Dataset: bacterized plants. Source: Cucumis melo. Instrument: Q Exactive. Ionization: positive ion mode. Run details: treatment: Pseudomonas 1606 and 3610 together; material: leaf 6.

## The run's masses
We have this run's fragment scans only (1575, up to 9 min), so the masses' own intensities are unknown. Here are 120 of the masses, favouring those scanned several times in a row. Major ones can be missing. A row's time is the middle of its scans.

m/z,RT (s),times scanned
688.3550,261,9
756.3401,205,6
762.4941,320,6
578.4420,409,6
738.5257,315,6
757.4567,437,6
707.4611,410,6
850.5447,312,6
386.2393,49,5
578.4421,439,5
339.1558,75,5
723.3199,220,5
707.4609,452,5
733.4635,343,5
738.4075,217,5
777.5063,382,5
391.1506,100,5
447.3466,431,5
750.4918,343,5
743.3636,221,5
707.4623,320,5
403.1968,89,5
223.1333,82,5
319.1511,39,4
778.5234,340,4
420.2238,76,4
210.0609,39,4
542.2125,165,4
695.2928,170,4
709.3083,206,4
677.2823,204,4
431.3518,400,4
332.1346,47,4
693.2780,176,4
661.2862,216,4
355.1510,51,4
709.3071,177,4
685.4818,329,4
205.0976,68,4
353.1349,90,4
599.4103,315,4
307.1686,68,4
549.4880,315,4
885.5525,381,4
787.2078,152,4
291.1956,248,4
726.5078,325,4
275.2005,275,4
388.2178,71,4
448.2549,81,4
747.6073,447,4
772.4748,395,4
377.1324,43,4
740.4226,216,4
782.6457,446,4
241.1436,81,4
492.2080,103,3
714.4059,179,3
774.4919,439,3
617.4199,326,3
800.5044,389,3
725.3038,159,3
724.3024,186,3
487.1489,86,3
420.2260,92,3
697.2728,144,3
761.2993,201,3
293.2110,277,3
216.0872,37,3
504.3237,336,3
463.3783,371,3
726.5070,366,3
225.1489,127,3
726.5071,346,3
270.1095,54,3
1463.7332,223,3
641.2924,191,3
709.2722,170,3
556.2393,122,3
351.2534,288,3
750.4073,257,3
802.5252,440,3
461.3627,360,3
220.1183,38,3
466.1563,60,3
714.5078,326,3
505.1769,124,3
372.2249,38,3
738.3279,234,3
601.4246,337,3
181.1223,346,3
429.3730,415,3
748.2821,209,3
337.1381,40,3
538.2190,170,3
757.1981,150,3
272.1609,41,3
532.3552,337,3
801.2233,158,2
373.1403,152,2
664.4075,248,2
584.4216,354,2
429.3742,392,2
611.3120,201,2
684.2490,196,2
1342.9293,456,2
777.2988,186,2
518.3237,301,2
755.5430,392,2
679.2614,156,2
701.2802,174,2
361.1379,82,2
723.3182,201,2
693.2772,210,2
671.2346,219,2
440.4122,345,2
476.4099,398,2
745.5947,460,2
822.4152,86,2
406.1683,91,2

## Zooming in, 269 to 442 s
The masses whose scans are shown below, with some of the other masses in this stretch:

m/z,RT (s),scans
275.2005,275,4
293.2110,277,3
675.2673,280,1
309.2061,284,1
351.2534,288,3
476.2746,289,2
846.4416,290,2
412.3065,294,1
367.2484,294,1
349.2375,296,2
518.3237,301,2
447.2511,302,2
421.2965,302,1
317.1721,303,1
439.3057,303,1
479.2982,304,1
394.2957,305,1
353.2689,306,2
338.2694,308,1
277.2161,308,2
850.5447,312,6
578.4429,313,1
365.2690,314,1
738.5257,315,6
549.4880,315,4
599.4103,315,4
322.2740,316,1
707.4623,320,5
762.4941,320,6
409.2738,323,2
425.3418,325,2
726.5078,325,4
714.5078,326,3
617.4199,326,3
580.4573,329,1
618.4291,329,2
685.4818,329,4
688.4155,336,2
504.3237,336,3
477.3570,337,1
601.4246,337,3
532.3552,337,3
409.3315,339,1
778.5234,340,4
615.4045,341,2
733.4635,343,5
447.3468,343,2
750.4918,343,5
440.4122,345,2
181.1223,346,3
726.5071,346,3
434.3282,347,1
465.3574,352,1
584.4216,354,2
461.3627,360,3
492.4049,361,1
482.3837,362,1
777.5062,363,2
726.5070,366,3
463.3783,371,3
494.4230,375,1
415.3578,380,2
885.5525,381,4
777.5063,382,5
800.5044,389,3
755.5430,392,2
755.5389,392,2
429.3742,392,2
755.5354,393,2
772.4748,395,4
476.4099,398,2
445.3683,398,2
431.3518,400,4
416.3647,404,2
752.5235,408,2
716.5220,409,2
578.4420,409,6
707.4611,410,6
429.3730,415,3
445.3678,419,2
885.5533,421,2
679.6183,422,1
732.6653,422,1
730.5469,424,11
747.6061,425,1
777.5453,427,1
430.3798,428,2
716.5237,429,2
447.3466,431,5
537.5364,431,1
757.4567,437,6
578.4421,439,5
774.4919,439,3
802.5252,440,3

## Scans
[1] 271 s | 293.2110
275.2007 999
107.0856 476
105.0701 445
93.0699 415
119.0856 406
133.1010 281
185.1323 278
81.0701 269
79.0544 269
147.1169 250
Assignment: The ion is C18H29O3+. (p = 1.00).
Peak formulas, by exact mass:
- 79.0544: C6H7+
- 81.0701: C6H9+
- 93.0699: C7H9+
- 105.0701: C8H9+
- 107.0856: C8H11+
- 119.0856: C9H11+
- 133.1010: C10H13+
- 147.1169: C11H15+
- 275.2007: C18H27O2+

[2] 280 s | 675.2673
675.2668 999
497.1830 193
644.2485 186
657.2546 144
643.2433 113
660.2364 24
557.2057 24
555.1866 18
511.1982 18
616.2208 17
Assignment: Ion C32H40FN4O11+; neutral C32H39FN4O11, RDBE 15; structure open.
Peak formulas, by exact mass:
- 616.2208: C31H35FNO11+
- 643.2433: C31H36FN4O10+
- 644.2485: C31H37FN4O10+•
- 657.2546: C32H38FN4O10+
- 675.2668: C32H40FN4O11+ (precursor)

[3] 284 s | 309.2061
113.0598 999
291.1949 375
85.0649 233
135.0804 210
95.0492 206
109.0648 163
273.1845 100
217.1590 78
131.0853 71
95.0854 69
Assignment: The ion is C18H29O4+. (p = 0.97).
Peak formulas, by exact mass:
- 85.0649: C5H9O+
- 95.0492: C6H7O+
- 95.0854: C7H11+
- 109.0648: C7H9O+
- 113.0598: C6H9O2+
- 131.0853: C10H11+
- 135.0804: C9H11O+
- 217.1590: C15H21O+
- 273.1845: C18H25O2+
- 291.1949: C18H27O3+

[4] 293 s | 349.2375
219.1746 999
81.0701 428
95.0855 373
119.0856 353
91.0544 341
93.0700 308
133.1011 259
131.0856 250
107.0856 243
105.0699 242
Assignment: The ion is C21H33O4+. (p = 0.98).
Peak formulas, by exact mass:
- 81.0701: C6H9+
- 91.0544: C7H7+
- 93.0700: C7H9+
- 95.0855: C7H11+
- 105.0699: C8H9+
- 107.0856: C8H11+
- 119.0856: C9H11+
- 131.0856: C10H11+
- 133.1011: C10H13+
- 219.1746: C15H23O+

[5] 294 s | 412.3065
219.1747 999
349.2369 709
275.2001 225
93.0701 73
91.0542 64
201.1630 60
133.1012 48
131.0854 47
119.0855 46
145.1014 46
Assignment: Likely formula C23H38O5 ([M+NH4]+, ion C23H42NO5+). (p = 0.94).
Peak formulas, by exact mass:
- 91.0542: C7H7+
- 93.0701: C7H9+
- 119.0855: C9H11+
- 131.0854: C10H11+
- 133.1012: C10H13+
- 145.1014: C11H13+
- 201.1630: C15H21+
- 219.1747: C15H23O+
- 349.2369: C21H33O4+

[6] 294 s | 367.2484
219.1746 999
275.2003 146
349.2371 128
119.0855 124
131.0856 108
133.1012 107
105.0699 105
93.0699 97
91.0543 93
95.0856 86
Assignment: The ion is C21H35O5+. (p = 0.99).
Peak formulas, by exact mass:
- 91.0543: C7H7+
- 93.0699: C7H9+
- 95.0856: C7H11+
- 105.0699: C8H9+
- 119.0855: C9H11+
- 131.0856: C10H11+
- 133.1012: C10H13+
- 219.1746: C15H23O+
- 275.2003: C18H27O2+
- 349.2371: C21H33O4+

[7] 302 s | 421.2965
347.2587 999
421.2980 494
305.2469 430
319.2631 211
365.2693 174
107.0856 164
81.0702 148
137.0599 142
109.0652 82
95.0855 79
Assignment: Best ion formula, uncertain: C25H41O5+. (p = 0.77).
Peak formulas, by exact mass:
- 81.0702: C6H9+
- 95.0855: C7H11+
- 107.0856: C8H11+
- 109.0652: C7H9O+
- 137.0599: C8H9O2+
- 305.2469: C20H33O2+
- 319.2631: C21H35O2+
- 347.2587: C22H35O3+
- 365.2693: C22H37O4+
- 421.2980: C25H41O5+ (precursor)

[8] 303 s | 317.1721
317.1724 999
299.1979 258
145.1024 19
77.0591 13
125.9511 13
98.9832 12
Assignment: Best ion formula, uncertain: C17H26NaO4+. This ion alone may not settle the call.

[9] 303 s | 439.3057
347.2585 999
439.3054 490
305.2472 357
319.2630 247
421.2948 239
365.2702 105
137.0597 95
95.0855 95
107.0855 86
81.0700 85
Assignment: The ion is C25H43O6+. (p = 0.99).
Peak formulas, by exact mass:
- 81.0700: C6H9+
- 95.0855: C7H11+
- 107.0855: C8H11+
- 137.0597: C8H9O2+
- 305.2472: C20H33O2+
- 319.2630: C21H35O2+
- 347.2585: C22H35O3+
- 365.2702: C22H37O4+
- 421.2948: C25H41O5+
- 439.3054: C25H43O6+ (precursor)

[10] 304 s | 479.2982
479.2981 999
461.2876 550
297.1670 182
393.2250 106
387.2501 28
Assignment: Likely formula C25H44O7 ([M+Na]+, ion C25H44NaO7+). (p = 0.98).
Peak formulas, by exact mass:
- 297.1670: C14H26NaO5+
- 387.2501: C22H36NaO4+
- 393.2250: C20H34NaO6+
- 461.2876: C25H42NaO6+
- 479.2981: C25H44NaO7+ (precursor)

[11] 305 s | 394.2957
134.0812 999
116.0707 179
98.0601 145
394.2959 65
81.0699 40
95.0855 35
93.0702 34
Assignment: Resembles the [M+H]+ spectrum of FA 18:3 amide of threonine (m/z 380.2795); the precursor differs by +CH2. (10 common, 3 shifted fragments) Likely C23H39NO4, observed as [M+H]+. The link is tentative.
Peak formulas, by exact mass:
- 81.0699: C6H9+
- 93.0702: C7H9+
- 95.0855: C7H11+
- 98.0601: C5H8NO+
- 116.0707: C5H10NO2+
- 134.0812: C5H12NO3+
- 394.2959: C23H40NO4+ (precursor)

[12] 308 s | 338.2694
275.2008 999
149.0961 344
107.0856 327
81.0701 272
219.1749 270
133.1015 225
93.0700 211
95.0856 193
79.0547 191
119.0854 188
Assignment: The ion is C20H36NO3+. (p = 0.99).
Peak formulas, by exact mass:
- 79.0547: C6H7+
- 81.0701: C6H9+
- 93.0700: C7H9+
- 95.0856: C7H11+
- 107.0856: C8H11+
- 119.0854: C9H11+
- 133.1015: C10H13+
- 149.0961: C10H13O+
- 219.1749: C15H23O+
- 275.2008: C18H27O2+

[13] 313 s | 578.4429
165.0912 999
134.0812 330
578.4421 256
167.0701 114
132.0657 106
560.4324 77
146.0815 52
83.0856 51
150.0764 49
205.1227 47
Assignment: The ion is C34H60NO6+. (p = 0.98). Class: Prenol lipids.
Peak formulas, by exact mass:
- 83.0856: C6H11+
- 132.0657: C5H10NO3+
- 134.0812: C5H12NO3+
- 146.0815: C6H12NO3+
- 150.0764: C5H12NO4+
- 165.0912: C10H13O2+
- 167.0701: C9H11O3+
- 205.1227: C13H17O2+
- 560.4324: C34H58NO5+
- 578.4421: C34H60NO6+ (precursor)

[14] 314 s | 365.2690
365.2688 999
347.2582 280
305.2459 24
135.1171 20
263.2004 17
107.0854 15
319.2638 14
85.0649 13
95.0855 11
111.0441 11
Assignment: Likely formula C22H36O4 ([M+H]+, ion C22H37O4+). (p = 0.95).
Peak formulas, by exact mass:
- 85.0649: C5H9O+
- 95.0855: C7H11+
- 107.0854: C8H11+
- 135.1171: C10H15+
- 263.2004: C17H27O2+
- 319.2638: C21H35O2+
- 347.2582: C22H35O3+
- 365.2688: C22H37O4+ (precursor)

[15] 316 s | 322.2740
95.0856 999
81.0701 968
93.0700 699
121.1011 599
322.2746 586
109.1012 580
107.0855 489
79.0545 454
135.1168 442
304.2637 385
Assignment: Likely formula C20H35NO2 ([M+H]+, ion C20H36NO2+). (p = 0.95).
Peak formulas, by exact mass:
- 79.0545: C6H7+
- 81.0701: C6H9+
- 93.0700: C7H9+
- 95.0856: C7H11+
- 107.0855: C8H11+
- 109.1012: C8H13+
- 121.1011: C9H13+
- 135.1168: C10H15+
- 304.2637: C20H34NO+
- 322.2746: C20H36NO2+ (precursor)

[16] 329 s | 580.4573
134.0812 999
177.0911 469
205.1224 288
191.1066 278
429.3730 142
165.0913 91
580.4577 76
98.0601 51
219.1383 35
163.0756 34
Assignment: The ion is C34H62NO6+. (p = 0.93). Class: Prenol lipids.
Peak formulas, by exact mass:
- 98.0601: C5H8NO+
- 134.0812: C5H12NO3+
- 165.0913: C10H13O2+
- 177.0911: C11H13O2+
- 191.1066: C12H15O2+
- 205.1224: C13H17O2+
- 429.3730: C29H49O2+
- 580.4577: C34H62NO6+ (precursor)

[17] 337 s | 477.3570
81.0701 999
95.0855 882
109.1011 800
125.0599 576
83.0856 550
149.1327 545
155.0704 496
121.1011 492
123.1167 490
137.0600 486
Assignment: Best ion formula, uncertain: C29H49O5+. (p = 0.83).
Peak formulas, by exact mass:
- 81.0701: C6H9+
- 83.0856: C6H11+
- 95.0855: C7H11+
- 109.1011: C8H13+
- 121.1011: C9H13+
- 123.1167: C9H15+
- 125.0599: C7H9O2+
- 137.0600: C8H9O2+
- 149.1327: C11H17+
- 155.0704: C8H11O3+

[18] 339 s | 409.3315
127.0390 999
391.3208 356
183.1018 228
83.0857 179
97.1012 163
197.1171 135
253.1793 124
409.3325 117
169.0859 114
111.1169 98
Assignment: The ion is C25H45O4+. (p = 0.97).
Peak formulas, by exact mass:
- 83.0857: C6H11+
- 97.1012: C7H13+
- 111.1169: C8H15+
- 127.0390: C6H7O3+
- 169.0859: C9H13O3+
- 183.1018: C10H15O3+
- 197.1171: C11H17O3+
- 253.1793: C15H25O3+
- 391.3208: C25H43O3+
- 409.3325: C25H45O4+ (precursor)

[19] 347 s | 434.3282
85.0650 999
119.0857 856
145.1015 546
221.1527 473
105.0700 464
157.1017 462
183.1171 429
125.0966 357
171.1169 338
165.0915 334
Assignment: Best ion formula, uncertain: C26H44NO4+. This spectrum alone may not be enough to confirm it. (p = 0.61).
Peak formulas, by exact mass:
- 85.0650: C5H9O+
- 105.0700: C8H9+
- 119.0857: C9H11+
- 125.0966: C8H13O+
- 145.1015: C11H13+
- 157.1017: C12H13+
- 165.0915: C10H13O2+
- 171.1169: C13H15+
- 183.1171: C14H15+

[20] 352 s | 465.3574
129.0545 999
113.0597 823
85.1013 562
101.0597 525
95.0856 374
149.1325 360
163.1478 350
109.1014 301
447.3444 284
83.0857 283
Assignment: The ion is C28H49O5+. (p = 0.92).
Peak formulas, by exact mass:
- 83.0857: C6H11+
- 85.1013: C6H13+
- 95.0856: C7H11+
- 101.0597: C5H9O2+
- 109.1014: C8H13+
- 113.0597: C6H9O2+
- 129.0545: C6H9O3+
- 149.1325: C11H17+
- 163.1478: C12H19+

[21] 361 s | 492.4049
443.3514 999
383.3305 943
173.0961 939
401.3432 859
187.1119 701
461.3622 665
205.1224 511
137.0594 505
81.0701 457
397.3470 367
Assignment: Likely formula C30H50O4 ([M+NH4]+, ion C30H54NO4+). (p = 0.87).
Peak formulas, by exact mass:
- 81.0701: C6H9+
- 137.0594: C8H9O2+
- 173.0961: C12H13O+
- 187.1119: C13H15O+
- 205.1224: C13H17O2+
- 383.3305: C27H43O+
- 397.3470: C28H45O+
- 401.3432: C27H45O2+
- 443.3514: C29H47O3+
- 461.3622: C29H49O4+

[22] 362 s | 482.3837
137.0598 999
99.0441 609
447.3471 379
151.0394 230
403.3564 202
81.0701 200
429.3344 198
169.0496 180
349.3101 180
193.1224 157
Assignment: Likely formula C28H48O5 ([M+NH4]+, ion C28H52NO5+). (p = 0.94).
Peak formulas, by exact mass:
- 81.0701: C6H9+
- 99.0441: C5H7O2+
- 137.0598: C8H9O2+
- 151.0394: C8H7O3+
- 169.0496: C8H9O4+
- 193.1224: C12H17O2+
- 349.3101: C23H41O2+
- 403.3564: C27H47O2+
- 447.3471: C28H47O4+

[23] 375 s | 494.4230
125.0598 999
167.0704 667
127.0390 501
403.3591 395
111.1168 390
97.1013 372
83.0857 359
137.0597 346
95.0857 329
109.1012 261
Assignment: Neutral losses: C3H9NO2 to 403.3591. Fragments with one fitting formula: 127.0390 C6H7O3+, 125.0598 C7H9O2+, 111.1168 C8H15+, 109.1012 C8H13+, 97.1013 C7H13+, 95.0857 C7H11+, 83.0857 C6H11+. Formula: undetermined. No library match.

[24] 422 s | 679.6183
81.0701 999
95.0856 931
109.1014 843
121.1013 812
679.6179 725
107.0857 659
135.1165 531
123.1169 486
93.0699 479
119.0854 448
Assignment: Formula candidates: C50H79+, score 0.70. The first would be C50H78 as [M+H]+. If C50H79+: fragment formulas: 135.1165 C10H15+, 123.1169 C9H15+, 121.1013 C9H13+, 119.0854 C9H11+, 109.1014 C8H13+, 107.0857 C8H11+, 95.0856 C7H11+, 93.0699 C7H9+, 81.0701 C6H9+. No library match.

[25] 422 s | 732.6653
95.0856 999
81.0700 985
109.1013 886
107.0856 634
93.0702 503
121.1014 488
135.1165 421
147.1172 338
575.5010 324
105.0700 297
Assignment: Likely formula C50H82O2 ([M+NH4]+, ion C50H86NO2+). (p = 0.75).
Peak formulas, by exact mass:
- 81.0700: C6H9+
- 93.0702: C7H9+
- 95.0856: C7H11+
- 105.0700: C8H9+
- 107.0856: C8H11+
- 109.1013: C8H13+
- 121.1014: C9H13+
- 135.1165: C10H15+
- 147.1172: C11H15+

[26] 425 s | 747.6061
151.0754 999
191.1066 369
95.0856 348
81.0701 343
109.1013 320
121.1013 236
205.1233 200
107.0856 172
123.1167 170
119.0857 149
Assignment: Fragments with one fitting formula: 123.1167 C9H15+, 121.1013 C9H13+, 119.0857 C9H11+, 109.1013 C8H13+, 107.0856 C8H11+, 95.0856 C7H11+, 81.0701 C6H9+. Formula candidates: C53H79O2+, score 0.15. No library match.

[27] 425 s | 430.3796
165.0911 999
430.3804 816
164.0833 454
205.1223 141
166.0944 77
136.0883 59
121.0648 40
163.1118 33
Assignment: Formula: undetermined. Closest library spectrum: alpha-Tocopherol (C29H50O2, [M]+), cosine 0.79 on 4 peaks; too weak to name it.

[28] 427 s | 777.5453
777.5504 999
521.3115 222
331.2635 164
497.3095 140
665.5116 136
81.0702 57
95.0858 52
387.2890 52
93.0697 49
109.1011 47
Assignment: Fragments with one fitting formula: 109.1011 C8H13+, 95.0858 C7H11+, 93.0697 C7H9+, 81.0702 C6H9+. Formula: undetermined. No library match.

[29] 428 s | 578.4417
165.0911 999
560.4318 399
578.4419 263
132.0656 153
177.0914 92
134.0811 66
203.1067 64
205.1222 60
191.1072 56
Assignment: The ion is C34H60NO6+. (p = 0.98). Class: Prenol lipids.
Peak formulas, by exact mass:
- 132.0656: C5H10NO3+
- 134.0811: C5H12NO3+
- 165.0911: C10H13O2+
- 177.0914: C11H13O2+
- 191.1072: C12H15O2+
- 203.1067: C13H15O2+
- 205.1222: C13H17O2+
- 560.4318: C34H58NO5+
- 578.4419: C34H60NO6+ (precursor)

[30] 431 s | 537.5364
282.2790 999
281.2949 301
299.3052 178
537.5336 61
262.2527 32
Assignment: Likely N-[2-(hexadecanoylamino)ethyl]hexadecanamide, CCCCCCCCCCCCCCCC(=O)NCCNC(=O)CCCCCCCCCCCCCCC or a close isomer (C34H68N2O2, [M+H]+). (p = 0.73).
Peak formulas, by exact mass:
- 281.2949: C18H37N2+
- 282.2790: C18H36NO+
- 299.3052: C18H39N2O+
- 537.5336: C34H69N2O2+ (precursor)

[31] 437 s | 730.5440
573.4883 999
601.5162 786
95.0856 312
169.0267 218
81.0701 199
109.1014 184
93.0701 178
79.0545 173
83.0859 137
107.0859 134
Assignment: Fragments with one fitting formula: 109.1014 C8H13+, 107.0859 C8H11+, 95.0856 C7H11+, 93.0701 C7H9+, 83.0859 C6H11+, 81.0701 C6H9+, 79.0545 C6H7+. Formula candidates: C38H77NNaO10+, score 0.17. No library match.

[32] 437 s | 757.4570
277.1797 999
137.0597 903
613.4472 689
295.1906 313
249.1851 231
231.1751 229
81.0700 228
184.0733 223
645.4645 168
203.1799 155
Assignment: Fragments with one fitting formula: 81.0700 C6H9+. Formula: undetermined. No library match.

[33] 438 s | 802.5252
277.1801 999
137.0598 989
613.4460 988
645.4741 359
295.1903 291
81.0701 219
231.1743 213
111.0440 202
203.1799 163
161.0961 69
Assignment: Fragments with one fitting formula: 111.0440 C6H7O2+, 81.0701 C6H9+. Formula: undetermined. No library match.

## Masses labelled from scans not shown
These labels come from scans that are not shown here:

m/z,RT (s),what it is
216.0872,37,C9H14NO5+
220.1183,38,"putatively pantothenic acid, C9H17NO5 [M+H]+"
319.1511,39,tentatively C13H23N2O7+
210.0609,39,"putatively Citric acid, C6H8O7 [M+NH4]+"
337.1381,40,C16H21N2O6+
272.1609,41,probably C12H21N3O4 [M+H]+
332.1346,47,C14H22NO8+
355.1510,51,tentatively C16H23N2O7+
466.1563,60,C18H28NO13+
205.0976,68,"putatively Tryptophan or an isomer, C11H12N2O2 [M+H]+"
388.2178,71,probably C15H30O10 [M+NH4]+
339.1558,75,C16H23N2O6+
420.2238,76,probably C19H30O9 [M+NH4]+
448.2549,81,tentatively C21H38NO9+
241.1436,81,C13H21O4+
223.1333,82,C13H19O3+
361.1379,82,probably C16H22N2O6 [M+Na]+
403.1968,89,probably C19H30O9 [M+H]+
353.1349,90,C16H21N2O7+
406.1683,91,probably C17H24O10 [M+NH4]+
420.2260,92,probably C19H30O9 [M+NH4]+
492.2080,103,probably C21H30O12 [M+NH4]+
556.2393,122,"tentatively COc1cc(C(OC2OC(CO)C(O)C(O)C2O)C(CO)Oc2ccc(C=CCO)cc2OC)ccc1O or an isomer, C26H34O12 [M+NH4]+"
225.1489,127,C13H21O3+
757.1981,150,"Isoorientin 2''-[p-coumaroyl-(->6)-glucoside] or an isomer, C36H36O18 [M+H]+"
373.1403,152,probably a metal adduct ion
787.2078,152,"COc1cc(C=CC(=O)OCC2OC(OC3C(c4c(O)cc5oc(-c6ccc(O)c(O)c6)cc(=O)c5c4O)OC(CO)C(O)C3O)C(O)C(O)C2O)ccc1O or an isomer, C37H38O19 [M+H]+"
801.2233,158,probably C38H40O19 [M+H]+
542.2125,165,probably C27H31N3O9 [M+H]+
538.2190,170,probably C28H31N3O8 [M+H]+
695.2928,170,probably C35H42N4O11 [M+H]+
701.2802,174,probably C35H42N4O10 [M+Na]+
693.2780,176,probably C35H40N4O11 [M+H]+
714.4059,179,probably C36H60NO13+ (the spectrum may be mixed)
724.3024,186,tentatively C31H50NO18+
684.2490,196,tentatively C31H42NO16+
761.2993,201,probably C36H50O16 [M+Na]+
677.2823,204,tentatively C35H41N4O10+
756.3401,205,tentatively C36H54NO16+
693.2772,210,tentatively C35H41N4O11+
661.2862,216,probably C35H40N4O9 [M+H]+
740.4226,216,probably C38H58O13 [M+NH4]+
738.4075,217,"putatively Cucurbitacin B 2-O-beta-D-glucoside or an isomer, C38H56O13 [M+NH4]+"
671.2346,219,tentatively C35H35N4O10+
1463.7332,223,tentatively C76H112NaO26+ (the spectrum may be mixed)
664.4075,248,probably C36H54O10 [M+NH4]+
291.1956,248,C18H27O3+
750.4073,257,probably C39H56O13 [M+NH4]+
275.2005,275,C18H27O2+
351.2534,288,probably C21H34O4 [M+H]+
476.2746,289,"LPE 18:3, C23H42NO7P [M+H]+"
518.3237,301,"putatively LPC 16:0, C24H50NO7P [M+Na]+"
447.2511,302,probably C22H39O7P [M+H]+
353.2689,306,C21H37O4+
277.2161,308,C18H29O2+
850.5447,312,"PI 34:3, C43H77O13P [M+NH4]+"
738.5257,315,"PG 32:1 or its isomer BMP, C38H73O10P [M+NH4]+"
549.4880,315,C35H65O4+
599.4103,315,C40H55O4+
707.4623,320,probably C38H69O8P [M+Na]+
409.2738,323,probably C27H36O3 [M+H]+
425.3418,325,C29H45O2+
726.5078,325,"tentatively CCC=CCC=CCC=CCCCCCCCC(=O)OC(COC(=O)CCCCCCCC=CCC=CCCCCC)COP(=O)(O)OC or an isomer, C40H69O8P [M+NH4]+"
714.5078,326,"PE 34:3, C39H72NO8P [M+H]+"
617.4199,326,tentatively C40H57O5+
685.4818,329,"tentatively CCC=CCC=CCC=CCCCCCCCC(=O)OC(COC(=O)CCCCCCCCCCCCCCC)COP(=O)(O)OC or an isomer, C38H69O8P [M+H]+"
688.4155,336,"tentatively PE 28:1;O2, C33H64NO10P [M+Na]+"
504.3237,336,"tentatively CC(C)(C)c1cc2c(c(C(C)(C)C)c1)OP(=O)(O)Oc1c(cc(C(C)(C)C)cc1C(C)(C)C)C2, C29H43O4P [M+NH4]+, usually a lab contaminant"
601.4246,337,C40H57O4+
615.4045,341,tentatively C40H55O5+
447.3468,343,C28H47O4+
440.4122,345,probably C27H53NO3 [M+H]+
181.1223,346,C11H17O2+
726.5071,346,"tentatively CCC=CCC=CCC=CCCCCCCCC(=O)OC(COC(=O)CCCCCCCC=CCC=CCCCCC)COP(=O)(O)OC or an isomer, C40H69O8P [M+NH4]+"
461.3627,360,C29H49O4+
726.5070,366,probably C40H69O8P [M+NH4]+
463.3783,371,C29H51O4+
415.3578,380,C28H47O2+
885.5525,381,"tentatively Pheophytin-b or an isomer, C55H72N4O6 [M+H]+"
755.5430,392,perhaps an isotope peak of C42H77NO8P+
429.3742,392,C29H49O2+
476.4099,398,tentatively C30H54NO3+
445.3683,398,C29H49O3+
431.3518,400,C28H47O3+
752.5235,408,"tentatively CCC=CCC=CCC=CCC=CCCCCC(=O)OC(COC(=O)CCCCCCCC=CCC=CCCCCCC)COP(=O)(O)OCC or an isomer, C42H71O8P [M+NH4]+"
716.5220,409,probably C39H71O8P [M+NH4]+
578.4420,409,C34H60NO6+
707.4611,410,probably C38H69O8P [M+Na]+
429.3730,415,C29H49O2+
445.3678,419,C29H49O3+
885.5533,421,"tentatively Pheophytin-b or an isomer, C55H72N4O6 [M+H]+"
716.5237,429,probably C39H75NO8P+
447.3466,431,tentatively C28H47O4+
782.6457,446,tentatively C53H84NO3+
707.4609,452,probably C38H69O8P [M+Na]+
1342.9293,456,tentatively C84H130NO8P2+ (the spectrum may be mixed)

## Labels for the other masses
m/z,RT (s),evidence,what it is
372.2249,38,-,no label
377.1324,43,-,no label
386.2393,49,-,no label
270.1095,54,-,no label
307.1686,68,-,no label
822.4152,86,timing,probably [2M+NH4]+ of the molecule that gives 403.1968 (C19H30O9)
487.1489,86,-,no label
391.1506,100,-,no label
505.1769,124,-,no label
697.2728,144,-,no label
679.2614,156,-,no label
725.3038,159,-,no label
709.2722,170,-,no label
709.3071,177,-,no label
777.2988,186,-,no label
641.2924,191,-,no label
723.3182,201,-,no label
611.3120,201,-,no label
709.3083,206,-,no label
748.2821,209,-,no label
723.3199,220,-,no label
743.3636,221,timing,probably [M+Na]+ of the molecule that gives 738.4075 (putatively Cucurbitacin B 2-O-beta-D-glucoside or an isomer)
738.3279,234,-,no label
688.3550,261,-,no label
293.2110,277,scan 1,C18H29O3+
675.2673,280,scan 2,C32H40FN4O11+
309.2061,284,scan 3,C18H29O4+
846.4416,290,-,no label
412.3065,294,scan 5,probably C23H38O5 [M+NH4]+
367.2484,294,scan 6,C21H35O5+
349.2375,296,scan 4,C21H33O4+
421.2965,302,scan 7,tentatively C25H41O5+
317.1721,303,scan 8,tentatively C17H26NaO4+
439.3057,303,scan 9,C25H43O6+
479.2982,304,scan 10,probably C25H44O7 [M+Na]+
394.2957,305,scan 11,probably C23H39NO4 [M+H]+
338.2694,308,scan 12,C20H36NO3+
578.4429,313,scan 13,C34H60NO6+
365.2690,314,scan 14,probably C22H36O4 [M+H]+
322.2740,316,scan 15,probably C20H35NO2 [M+H]+
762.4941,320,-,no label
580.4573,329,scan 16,C34H62NO6+
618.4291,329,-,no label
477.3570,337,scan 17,tentatively C29H49O5+
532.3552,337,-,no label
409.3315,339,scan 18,C25H45O4+
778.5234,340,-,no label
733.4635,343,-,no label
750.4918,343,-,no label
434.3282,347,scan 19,tentatively C26H44NO4+
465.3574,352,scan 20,C28H49O5+
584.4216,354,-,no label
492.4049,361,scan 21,probably C30H50O4 [M+NH4]+
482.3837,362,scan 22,probably C28H48O5 [M+NH4]+
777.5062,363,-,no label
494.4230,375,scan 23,no label
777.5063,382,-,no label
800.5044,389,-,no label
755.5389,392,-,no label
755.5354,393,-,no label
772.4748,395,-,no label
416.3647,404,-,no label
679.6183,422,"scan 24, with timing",probably [M+H-2H2O]+ of the molecule that gives 732.6653 (C50H82O2)
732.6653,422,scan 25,probably C50H82O2 [M+NH4]+
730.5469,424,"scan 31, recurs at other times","no label (perhaps background, or a peak's tail)"
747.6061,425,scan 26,no label
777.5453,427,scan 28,no label
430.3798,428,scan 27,no label
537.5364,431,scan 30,"likely N-[2-(hexadecanoylamino)ethyl]hexadecanamide or an isomer, C34H68N2O2 [M+H]+, usually a lab contaminant"
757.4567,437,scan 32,no label
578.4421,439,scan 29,C34H60NO6+
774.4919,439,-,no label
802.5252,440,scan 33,no label
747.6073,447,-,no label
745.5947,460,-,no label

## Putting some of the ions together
- At 89 s, 2 masses probably come from one molecule, C19H30O9: 403.1968 [M+H]+ and 822.4152 [2M+NH4]+.
- At 217 s, 2 masses probably come from one molecule, putatively Cucurbitacin B 2-O-beta-D-glucoside or an isomer (C38H56O13): 738.4075 [M+NH4]+ and 743.3636 [M+Na]+.
- At 422 s, 2 masses probably come from one molecule, C50H82O2: 732.6653 [M+NH4]+ and 679.6183 [M+H-2H2O]+.